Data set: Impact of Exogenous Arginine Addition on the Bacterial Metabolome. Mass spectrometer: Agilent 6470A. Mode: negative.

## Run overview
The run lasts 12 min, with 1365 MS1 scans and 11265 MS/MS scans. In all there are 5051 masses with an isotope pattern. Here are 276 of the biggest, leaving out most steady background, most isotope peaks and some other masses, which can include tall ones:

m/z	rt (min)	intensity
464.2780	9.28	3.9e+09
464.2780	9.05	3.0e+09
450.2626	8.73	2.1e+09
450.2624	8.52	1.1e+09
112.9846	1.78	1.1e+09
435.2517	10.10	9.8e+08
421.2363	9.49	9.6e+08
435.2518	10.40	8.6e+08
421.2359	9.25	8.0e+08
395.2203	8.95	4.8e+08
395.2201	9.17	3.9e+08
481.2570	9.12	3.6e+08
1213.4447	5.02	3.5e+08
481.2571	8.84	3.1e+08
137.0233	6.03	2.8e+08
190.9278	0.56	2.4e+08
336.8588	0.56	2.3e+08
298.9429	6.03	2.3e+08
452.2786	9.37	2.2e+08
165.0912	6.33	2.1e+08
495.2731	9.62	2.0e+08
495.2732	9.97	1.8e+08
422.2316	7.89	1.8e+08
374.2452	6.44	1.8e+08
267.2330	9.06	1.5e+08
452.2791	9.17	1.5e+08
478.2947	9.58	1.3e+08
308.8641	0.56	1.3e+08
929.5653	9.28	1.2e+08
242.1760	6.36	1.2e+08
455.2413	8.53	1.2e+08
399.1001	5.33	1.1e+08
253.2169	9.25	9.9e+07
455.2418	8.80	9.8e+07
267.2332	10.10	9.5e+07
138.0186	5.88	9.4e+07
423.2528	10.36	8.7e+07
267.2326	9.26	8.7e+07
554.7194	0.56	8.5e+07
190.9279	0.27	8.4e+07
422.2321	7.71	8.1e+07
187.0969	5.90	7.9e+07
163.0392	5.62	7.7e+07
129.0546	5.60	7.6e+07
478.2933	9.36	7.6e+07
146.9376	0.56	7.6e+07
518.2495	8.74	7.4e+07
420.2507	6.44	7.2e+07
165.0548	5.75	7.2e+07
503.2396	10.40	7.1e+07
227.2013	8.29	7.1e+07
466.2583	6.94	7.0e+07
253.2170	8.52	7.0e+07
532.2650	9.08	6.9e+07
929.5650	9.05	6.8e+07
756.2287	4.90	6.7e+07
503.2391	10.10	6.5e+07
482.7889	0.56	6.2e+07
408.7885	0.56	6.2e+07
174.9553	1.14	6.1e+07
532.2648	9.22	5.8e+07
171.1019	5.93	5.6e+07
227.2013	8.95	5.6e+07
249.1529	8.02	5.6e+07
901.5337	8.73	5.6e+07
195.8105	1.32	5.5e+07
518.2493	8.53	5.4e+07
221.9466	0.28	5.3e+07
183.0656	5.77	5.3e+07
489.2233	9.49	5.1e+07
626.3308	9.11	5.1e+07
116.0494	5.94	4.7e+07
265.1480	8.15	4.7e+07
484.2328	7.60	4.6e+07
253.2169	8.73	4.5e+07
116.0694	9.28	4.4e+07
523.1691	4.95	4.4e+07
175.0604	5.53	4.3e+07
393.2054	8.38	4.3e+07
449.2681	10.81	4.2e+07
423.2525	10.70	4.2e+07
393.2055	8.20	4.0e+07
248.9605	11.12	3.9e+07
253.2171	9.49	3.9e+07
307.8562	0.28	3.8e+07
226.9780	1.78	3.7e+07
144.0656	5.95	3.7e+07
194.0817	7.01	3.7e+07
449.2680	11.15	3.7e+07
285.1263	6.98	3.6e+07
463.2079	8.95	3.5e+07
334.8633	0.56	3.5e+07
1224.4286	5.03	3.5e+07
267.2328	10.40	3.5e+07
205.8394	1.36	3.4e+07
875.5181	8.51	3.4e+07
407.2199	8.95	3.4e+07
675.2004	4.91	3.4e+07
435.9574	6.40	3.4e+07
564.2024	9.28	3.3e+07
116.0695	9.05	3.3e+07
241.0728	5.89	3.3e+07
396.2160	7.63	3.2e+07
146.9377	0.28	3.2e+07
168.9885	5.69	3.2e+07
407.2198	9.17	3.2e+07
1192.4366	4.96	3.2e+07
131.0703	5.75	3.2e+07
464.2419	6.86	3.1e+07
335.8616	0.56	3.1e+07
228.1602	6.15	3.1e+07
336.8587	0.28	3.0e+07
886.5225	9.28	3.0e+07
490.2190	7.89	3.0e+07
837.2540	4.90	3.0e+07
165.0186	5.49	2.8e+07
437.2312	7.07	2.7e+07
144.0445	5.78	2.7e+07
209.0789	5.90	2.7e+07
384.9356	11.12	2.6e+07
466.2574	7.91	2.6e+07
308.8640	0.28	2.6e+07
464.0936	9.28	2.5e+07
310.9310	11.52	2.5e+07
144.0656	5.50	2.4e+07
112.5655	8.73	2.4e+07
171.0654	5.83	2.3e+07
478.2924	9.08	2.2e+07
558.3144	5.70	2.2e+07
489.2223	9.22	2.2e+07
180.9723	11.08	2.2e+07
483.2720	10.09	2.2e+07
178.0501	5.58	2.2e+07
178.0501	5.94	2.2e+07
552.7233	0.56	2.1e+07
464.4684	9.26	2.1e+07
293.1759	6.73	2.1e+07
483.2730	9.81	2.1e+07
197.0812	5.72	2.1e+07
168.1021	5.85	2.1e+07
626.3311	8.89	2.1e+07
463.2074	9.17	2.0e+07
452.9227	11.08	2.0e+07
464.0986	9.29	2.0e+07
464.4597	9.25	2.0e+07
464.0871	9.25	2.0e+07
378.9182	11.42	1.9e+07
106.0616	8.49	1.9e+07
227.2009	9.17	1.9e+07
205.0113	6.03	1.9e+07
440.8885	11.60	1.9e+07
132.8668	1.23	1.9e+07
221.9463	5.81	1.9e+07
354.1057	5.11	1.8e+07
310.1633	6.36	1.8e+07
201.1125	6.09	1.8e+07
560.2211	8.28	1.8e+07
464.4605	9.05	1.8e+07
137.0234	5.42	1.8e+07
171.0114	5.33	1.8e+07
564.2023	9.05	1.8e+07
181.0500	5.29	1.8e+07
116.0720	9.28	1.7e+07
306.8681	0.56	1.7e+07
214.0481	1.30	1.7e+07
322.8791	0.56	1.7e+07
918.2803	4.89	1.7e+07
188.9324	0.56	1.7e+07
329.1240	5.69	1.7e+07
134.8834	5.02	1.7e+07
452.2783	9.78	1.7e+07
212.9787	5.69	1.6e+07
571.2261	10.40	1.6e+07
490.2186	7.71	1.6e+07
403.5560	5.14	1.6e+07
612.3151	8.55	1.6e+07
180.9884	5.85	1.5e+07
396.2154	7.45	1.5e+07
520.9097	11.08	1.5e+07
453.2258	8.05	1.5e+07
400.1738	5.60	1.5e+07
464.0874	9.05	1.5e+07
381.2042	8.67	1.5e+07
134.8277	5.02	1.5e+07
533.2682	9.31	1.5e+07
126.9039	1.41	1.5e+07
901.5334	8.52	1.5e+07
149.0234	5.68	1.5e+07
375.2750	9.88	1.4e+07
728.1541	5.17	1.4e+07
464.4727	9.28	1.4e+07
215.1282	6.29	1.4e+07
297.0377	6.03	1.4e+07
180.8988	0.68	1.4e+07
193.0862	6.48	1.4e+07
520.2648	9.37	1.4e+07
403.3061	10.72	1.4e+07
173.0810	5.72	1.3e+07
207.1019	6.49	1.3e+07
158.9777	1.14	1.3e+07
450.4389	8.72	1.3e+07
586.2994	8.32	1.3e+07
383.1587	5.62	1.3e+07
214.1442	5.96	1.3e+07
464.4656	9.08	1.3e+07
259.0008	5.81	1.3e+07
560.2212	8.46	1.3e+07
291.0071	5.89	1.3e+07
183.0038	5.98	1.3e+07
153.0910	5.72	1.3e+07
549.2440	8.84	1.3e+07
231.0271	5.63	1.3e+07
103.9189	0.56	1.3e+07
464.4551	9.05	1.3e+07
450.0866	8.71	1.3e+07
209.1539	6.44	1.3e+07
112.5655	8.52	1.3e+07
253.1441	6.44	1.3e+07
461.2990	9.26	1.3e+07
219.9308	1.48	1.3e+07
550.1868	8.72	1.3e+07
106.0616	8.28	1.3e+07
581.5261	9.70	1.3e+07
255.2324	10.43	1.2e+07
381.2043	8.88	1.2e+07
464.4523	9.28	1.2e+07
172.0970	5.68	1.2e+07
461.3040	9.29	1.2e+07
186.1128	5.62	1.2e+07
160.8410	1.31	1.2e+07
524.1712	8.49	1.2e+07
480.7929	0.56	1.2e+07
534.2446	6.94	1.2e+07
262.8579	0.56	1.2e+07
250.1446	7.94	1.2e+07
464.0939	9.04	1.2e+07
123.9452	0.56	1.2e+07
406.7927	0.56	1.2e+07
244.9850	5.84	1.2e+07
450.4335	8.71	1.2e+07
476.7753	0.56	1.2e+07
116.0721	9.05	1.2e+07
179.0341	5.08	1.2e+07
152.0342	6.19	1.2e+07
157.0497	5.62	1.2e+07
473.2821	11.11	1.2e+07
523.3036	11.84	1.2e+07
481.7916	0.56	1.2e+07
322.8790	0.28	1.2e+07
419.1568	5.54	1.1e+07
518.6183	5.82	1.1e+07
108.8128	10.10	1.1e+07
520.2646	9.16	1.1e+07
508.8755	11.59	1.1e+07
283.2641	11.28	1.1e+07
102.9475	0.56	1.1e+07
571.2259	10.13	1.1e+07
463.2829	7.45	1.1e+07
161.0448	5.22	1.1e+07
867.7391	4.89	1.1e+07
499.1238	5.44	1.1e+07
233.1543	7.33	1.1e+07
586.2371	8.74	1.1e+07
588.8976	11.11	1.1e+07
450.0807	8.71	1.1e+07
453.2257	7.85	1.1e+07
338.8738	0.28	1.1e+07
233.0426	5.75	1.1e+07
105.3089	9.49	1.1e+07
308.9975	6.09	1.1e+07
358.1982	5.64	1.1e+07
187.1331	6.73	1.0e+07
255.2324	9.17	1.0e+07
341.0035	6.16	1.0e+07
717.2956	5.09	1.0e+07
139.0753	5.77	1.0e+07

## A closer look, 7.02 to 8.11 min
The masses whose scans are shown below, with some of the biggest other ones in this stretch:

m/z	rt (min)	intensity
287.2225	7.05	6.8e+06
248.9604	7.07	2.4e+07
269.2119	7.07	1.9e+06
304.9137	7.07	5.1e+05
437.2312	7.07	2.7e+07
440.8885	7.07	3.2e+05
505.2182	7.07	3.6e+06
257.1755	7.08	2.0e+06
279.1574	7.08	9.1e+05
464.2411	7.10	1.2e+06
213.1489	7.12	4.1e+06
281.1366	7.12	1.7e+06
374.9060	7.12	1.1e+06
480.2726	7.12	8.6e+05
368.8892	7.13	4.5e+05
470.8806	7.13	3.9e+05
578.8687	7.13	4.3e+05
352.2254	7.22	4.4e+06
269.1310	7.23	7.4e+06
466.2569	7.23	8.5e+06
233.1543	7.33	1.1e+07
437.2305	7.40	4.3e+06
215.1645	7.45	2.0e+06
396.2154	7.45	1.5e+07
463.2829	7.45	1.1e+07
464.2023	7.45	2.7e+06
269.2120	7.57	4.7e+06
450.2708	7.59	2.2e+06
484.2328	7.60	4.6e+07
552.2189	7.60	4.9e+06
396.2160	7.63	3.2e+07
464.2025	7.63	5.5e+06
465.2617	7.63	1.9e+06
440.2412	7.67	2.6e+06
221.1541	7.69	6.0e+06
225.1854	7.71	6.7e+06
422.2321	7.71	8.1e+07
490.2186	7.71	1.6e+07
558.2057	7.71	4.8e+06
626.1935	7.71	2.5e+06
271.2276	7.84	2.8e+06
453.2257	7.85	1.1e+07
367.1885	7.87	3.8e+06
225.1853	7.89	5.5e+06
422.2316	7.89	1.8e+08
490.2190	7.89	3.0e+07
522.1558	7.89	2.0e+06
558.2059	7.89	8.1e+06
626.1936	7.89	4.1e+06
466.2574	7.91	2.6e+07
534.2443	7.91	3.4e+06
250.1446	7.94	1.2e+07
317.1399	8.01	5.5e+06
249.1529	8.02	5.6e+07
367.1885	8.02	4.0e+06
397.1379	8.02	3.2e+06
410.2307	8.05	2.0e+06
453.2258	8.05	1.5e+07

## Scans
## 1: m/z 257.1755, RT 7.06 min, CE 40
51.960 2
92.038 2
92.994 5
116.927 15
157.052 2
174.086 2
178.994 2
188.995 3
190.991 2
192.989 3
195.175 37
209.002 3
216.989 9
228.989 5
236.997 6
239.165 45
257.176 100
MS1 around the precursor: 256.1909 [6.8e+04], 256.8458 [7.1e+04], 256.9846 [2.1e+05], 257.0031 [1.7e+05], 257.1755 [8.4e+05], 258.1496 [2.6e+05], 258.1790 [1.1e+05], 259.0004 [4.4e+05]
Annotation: Precursor loses H2O to 239.165. Peaks explained: 239.165 C14H23O3-, 195.175 C13H23O-. Tentatively Tetradecanedioic acid, O=C(O)CCCCCCCCCCCCC(=O)O or a related isomer (C14H26O4, [M-H]-). Estimated probability 0.51. Likely class: Fatty Acyls.

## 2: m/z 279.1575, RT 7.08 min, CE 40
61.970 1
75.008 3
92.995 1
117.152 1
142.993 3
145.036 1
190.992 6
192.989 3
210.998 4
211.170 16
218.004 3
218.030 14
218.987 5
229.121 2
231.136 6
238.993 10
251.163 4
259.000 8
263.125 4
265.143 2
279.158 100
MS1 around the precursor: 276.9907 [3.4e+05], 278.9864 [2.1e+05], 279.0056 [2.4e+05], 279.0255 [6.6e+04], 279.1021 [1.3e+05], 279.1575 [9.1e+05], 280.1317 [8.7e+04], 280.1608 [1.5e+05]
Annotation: Appears at about the same time as scan 1, and together they fit one molecule, C14H26O4, as [M-H]- there and [M+Na-2H]- here. The ion is then C14H24NaO4-.

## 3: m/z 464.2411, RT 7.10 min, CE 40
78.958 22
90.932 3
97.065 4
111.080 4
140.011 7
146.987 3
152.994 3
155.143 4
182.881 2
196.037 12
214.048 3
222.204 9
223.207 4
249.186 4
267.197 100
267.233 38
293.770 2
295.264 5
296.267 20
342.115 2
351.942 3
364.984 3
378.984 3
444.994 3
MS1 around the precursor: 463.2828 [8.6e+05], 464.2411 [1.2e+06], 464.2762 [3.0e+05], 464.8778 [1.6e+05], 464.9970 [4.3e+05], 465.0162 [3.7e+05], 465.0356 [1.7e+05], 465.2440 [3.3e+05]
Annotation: Fragments: 267.233 C17H31O2-, 267.197 C16H27O3-. Probably PE 16:1, C21H40NO8P, as [M-H]-. Estimated probability 0.86.

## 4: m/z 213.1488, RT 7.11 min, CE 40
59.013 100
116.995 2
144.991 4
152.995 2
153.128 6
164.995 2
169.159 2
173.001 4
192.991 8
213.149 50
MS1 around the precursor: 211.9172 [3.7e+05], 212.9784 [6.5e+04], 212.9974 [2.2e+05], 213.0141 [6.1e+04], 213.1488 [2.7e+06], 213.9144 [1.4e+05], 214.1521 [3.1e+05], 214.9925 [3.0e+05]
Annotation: Assigned ions: 153.128 C10H17O-, 59.013 C2H3O2-. Best ion formula, uncertain: C12H21O3-. Estimated probability 0.62.

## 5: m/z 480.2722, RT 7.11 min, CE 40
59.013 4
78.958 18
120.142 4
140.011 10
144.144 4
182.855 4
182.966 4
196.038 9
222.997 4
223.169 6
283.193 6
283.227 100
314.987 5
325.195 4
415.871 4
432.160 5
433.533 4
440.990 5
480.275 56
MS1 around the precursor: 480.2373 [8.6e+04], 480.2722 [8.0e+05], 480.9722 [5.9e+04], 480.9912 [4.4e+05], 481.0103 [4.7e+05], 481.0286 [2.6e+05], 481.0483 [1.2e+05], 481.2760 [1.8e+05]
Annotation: Peaks explained: 283.227 C17H31O3-, 140.011 C2H7NO4P-, 78.958 O3P-. Ion C22H43NO8P-, likely [M-H]- of C22H44NO8P; structure open. Estimated probability 0.95. Likely class: Glycerophospholipids. The spectrum may be mixed.

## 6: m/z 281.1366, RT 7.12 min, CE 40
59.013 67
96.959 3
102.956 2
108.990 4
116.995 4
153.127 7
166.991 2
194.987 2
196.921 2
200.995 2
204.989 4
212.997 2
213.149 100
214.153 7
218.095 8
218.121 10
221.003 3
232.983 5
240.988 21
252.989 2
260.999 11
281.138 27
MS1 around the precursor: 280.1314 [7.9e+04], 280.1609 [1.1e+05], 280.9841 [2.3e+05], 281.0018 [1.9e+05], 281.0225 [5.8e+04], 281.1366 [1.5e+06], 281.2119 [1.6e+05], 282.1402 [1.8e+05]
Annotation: Formula candidates: C15H21O5- 0.32.

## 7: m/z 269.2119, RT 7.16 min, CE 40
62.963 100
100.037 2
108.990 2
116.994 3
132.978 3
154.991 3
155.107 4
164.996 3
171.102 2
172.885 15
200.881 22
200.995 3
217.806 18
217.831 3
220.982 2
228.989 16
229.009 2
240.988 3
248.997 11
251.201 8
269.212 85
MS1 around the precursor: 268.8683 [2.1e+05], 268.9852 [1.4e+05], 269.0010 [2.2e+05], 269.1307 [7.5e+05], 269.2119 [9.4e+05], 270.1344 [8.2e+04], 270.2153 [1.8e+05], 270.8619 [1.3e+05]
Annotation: The ion is C16H29O3-. This scan alone may not settle the call. Much of the strong signal is not assigned to this ion. The spectrum may be mixed.

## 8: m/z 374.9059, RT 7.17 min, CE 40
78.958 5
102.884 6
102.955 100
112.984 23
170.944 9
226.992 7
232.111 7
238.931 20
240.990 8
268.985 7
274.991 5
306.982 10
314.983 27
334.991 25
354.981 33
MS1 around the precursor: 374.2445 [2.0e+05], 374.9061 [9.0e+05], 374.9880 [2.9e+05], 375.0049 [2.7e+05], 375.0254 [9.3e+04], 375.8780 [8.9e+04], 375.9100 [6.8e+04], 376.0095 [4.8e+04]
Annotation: Reads as inorganic or metal-containing ion. This scan alone may not settle the call. Estimated probability 0.78.

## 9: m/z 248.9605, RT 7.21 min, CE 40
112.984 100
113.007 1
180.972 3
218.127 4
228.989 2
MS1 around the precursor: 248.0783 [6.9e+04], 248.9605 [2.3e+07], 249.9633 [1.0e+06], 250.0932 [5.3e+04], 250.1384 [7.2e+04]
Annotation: Probably not a sample metabolite as such: salt cluster ion, C4O4F6Na-. Estimated probability 0.97.

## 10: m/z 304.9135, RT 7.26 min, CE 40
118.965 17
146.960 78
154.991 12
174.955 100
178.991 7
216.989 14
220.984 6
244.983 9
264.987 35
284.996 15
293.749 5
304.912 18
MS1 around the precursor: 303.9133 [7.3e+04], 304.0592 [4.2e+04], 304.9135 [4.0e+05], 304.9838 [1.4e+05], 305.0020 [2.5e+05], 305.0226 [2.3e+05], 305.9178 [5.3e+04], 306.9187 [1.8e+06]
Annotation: Reads as inorganic or metal-containing ion. Estimated probability 0.80. The spectrum may be mixed.

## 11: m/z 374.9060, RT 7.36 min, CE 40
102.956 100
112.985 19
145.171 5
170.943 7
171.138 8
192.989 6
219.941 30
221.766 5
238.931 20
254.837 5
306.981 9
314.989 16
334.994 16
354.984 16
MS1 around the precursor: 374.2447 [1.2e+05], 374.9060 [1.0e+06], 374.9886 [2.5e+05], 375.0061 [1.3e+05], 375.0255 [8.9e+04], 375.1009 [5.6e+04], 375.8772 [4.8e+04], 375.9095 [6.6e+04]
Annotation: Reads as inorganic or metal-containing ion. This scan alone may not settle the call. Estimated probability 0.78.

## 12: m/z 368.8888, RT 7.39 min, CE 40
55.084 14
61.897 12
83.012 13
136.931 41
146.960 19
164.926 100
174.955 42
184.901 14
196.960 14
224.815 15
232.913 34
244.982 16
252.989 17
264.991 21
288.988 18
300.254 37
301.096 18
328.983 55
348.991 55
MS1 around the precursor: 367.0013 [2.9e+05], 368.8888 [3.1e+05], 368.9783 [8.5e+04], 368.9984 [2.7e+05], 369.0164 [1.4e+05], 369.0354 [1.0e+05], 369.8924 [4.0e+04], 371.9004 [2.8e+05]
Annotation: Reads as inorganic or metal-containing ion. Estimated probability 0.65. The spectrum may be mixed.

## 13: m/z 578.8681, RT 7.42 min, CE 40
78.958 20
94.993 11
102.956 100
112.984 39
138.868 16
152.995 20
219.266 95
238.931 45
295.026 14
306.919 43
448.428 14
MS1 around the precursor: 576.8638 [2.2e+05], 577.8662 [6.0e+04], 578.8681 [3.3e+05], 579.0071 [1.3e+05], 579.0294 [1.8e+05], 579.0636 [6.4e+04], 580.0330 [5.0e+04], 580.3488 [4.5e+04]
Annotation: Reads as inorganic or metal-containing ion. Estimated probability 0.80. The spectrum may be mixed.

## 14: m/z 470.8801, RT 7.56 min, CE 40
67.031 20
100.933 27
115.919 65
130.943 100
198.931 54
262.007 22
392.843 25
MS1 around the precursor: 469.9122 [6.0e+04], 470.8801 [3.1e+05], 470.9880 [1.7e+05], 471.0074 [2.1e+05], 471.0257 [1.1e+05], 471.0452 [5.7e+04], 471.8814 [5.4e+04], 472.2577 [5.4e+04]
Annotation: Reads as inorganic or metal-containing ion. Estimated probability 0.80. The spectrum may be mixed.

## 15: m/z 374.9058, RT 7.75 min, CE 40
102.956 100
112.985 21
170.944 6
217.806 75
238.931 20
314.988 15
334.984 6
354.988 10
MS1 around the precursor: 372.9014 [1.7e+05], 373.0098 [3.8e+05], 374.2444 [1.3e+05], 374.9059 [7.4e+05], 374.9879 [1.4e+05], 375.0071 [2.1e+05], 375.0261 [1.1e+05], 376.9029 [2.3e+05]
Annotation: Reads as inorganic or metal-containing ion. Estimated probability 0.80.

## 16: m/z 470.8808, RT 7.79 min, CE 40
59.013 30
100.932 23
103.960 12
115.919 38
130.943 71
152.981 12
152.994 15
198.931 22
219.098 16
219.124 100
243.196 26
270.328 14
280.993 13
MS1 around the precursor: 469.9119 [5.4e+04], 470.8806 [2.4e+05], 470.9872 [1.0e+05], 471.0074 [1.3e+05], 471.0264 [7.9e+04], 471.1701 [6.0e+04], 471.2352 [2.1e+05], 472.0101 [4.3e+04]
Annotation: Reads as inorganic or metal-containing ion. This scan alone may not settle the call. Estimated probability 0.78. The spectrum may be mixed.

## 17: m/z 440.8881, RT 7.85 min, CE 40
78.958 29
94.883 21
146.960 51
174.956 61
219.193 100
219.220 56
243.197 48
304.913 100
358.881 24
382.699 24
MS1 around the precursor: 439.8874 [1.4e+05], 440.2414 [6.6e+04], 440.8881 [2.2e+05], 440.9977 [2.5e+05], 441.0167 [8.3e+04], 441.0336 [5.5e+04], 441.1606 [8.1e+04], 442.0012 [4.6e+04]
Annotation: Reads as inorganic or metal-containing ion. Estimated probability 0.65. The spectrum may be mixed.

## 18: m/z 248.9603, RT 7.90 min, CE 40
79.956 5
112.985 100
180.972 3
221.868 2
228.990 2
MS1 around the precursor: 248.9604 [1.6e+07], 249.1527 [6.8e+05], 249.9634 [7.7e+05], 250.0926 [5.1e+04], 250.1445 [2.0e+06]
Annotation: Probably not a sample metabolite as such: salt cluster ion, C4O4F6Na-. Estimated probability 0.97.

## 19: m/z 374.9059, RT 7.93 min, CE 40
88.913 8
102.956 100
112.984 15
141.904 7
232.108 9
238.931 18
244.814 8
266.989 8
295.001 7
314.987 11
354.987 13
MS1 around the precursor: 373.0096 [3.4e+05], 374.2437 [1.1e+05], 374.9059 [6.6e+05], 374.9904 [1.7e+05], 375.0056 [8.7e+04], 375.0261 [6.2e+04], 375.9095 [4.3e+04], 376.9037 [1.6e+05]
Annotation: Reads as inorganic or metal-containing ion. This scan alone may not settle the call. Estimated probability 0.78.

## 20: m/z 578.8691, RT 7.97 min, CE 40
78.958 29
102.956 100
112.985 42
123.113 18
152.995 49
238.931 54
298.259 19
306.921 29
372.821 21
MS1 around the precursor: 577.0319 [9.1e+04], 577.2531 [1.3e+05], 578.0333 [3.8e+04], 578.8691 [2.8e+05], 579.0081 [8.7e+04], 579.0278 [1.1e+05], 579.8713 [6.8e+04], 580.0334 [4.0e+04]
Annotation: Reads as inorganic or metal-containing ion. Estimated probability 0.80.

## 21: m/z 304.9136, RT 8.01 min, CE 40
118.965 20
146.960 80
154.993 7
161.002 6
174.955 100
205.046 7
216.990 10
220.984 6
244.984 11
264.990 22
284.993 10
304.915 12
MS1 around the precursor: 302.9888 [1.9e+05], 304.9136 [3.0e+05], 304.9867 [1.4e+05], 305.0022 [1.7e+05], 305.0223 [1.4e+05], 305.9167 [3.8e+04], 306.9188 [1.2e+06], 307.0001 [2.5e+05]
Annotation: Reads as inorganic or metal-containing ion. Estimated probability 0.80. The spectrum may be mixed.

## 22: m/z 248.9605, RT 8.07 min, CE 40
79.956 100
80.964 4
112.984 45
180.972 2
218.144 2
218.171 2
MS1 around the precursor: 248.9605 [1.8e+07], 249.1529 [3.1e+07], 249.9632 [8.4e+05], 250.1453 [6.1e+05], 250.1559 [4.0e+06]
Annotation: Reads as inorganic or metal-containing ion. Estimated probability 0.80. The spectrum may be mixed.

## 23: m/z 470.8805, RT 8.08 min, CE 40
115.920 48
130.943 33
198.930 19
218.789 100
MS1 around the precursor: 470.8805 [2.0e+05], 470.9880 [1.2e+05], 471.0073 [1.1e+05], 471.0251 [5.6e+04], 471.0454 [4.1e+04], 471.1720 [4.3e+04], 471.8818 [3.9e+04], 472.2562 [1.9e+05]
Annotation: Reads as inorganic or metal-containing ion. Estimated probability 0.80. The spectrum may be mixed.

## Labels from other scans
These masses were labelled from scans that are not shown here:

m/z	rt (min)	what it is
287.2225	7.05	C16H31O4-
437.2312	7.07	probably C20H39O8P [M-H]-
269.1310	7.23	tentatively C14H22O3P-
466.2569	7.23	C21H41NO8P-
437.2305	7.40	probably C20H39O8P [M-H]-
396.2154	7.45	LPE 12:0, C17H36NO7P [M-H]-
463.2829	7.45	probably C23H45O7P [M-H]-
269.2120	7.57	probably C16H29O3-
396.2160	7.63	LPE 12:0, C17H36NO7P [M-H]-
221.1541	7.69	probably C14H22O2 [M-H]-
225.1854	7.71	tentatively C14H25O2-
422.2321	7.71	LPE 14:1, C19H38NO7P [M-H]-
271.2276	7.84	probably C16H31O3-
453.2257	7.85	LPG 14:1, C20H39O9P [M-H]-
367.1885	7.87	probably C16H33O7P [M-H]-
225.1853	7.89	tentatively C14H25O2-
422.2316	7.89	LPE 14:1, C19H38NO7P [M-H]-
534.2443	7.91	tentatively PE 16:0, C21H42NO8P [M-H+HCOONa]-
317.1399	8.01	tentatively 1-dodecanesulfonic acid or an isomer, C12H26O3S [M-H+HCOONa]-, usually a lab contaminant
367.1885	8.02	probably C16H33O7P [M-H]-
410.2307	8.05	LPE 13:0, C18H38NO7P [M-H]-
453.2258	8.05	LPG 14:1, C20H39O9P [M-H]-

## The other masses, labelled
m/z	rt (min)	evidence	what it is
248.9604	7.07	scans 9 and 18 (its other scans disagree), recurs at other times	probably a salt cluster ion (perhaps background, or a peak's tail)
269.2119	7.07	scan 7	probably C16H29O3- (the spectrum may be mixed)
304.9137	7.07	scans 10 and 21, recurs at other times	probably an inorganic or metal-containing ion (perhaps background, or a peak's tail)
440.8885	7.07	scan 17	probably an inorganic or metal-containing ion
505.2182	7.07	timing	probably [M-H+HCOONa]- of the molecule that gives 437.2312 (C20H39O8P)
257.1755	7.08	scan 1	tentatively Tetradecanedioic acid or an isomer, C14H26O4 [M-H]-
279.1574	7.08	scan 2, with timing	probably [M+Na-2H]- of the molecule that gives 257.1755 (tentatively Tetradecanedioic acid or an isomer)
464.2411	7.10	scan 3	likely PE 16:1, C21H40NO8P [M-H]-
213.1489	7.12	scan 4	tentatively C12H21O3-
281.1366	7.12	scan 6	no label
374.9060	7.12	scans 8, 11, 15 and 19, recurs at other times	probably an inorganic or metal-containing ion (perhaps background, or a peak's tail)
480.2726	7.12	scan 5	probably C22H44NO8P [M-H]- (the spectrum may be mixed)
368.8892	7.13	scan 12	probably an inorganic or metal-containing ion
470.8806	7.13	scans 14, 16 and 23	probably an inorganic or metal-containing ion
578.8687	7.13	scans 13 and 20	probably an inorganic or metal-containing ion
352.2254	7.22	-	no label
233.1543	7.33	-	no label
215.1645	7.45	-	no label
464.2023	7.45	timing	probably [M-H+HCOONa]- of the molecule that gives 396.2154 (LPE 12:0)
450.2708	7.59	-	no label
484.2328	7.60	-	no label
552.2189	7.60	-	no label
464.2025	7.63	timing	probably [M-H+HCOONa]- of the molecule that gives 396.2160 (LPE 12:0)
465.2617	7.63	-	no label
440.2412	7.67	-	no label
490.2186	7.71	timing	probably [M-H+HCOONa]- of the molecule that gives 422.2321 (LPE 14:1)
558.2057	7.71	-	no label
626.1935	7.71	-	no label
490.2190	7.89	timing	probably [M-H+HCOONa]- of the molecule that gives 422.2316 (LPE 14:1)
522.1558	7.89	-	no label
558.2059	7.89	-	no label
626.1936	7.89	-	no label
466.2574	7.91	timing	probably [M-H]- of the molecule that gives 534.2443 (tentatively PE 16:0)
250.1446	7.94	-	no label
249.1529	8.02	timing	probably [M-H]- of the molecule that gives 317.1399 (tentatively 1-dodecanesulfonic acid or an isomer), usually a lab contaminant
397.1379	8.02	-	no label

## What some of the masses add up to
- At 7.07 min, 2 masses probably come from one molecule, C20H39O8P: 437.2312 [M-H]- and 505.2182 [M-H+HCOONa]-.
- At 7.08 min, 2 masses probably come from one molecule, tentatively Tetradecanedioic acid or an isomer (C14H26O4): 257.1755 [M-H]- and 279.1574 [M+Na-2H]-.
- At 7.45 min, 2 masses probably come from one molecule, LPE 12:0 (C17H36NO7P): 396.2154 [M-H]- and 464.2023 [M-H+HCOONa]-.
- At 7.63 min, 2 masses probably come from one molecule, LPE 12:0 (C17H36NO7P): 396.2160 [M-H]- and 464.2025 [M-H+HCOONa]-.
- At 7.71 min, 2 masses probably come from one molecule, LPE 14:1 (C19H38NO7P): 422.2321 [M-H]- and 490.2186 [M-H+HCOONa]-.
- At 7.89 min, 2 masses probably come from one molecule, LPE 14:1 (C19H38NO7P): 422.2316 [M-H]- and 490.2190 [M-H+HCOONa]-.
- At 7.91 min, 2 masses probably come from one molecule, tentatively PE 16:0 (C21H42NO8P): 534.2443 [M-H+HCOONa]- and 466.2574 [M-H]-.
- At 8.01 min, 2 masses probably come from one molecule, tentatively 1-dodecanesulfonic acid or an isomer (C12H26O3S), usually a lab contaminant: 317.1399 [M-H+HCOONa]- and 249.1529 [M-H]-.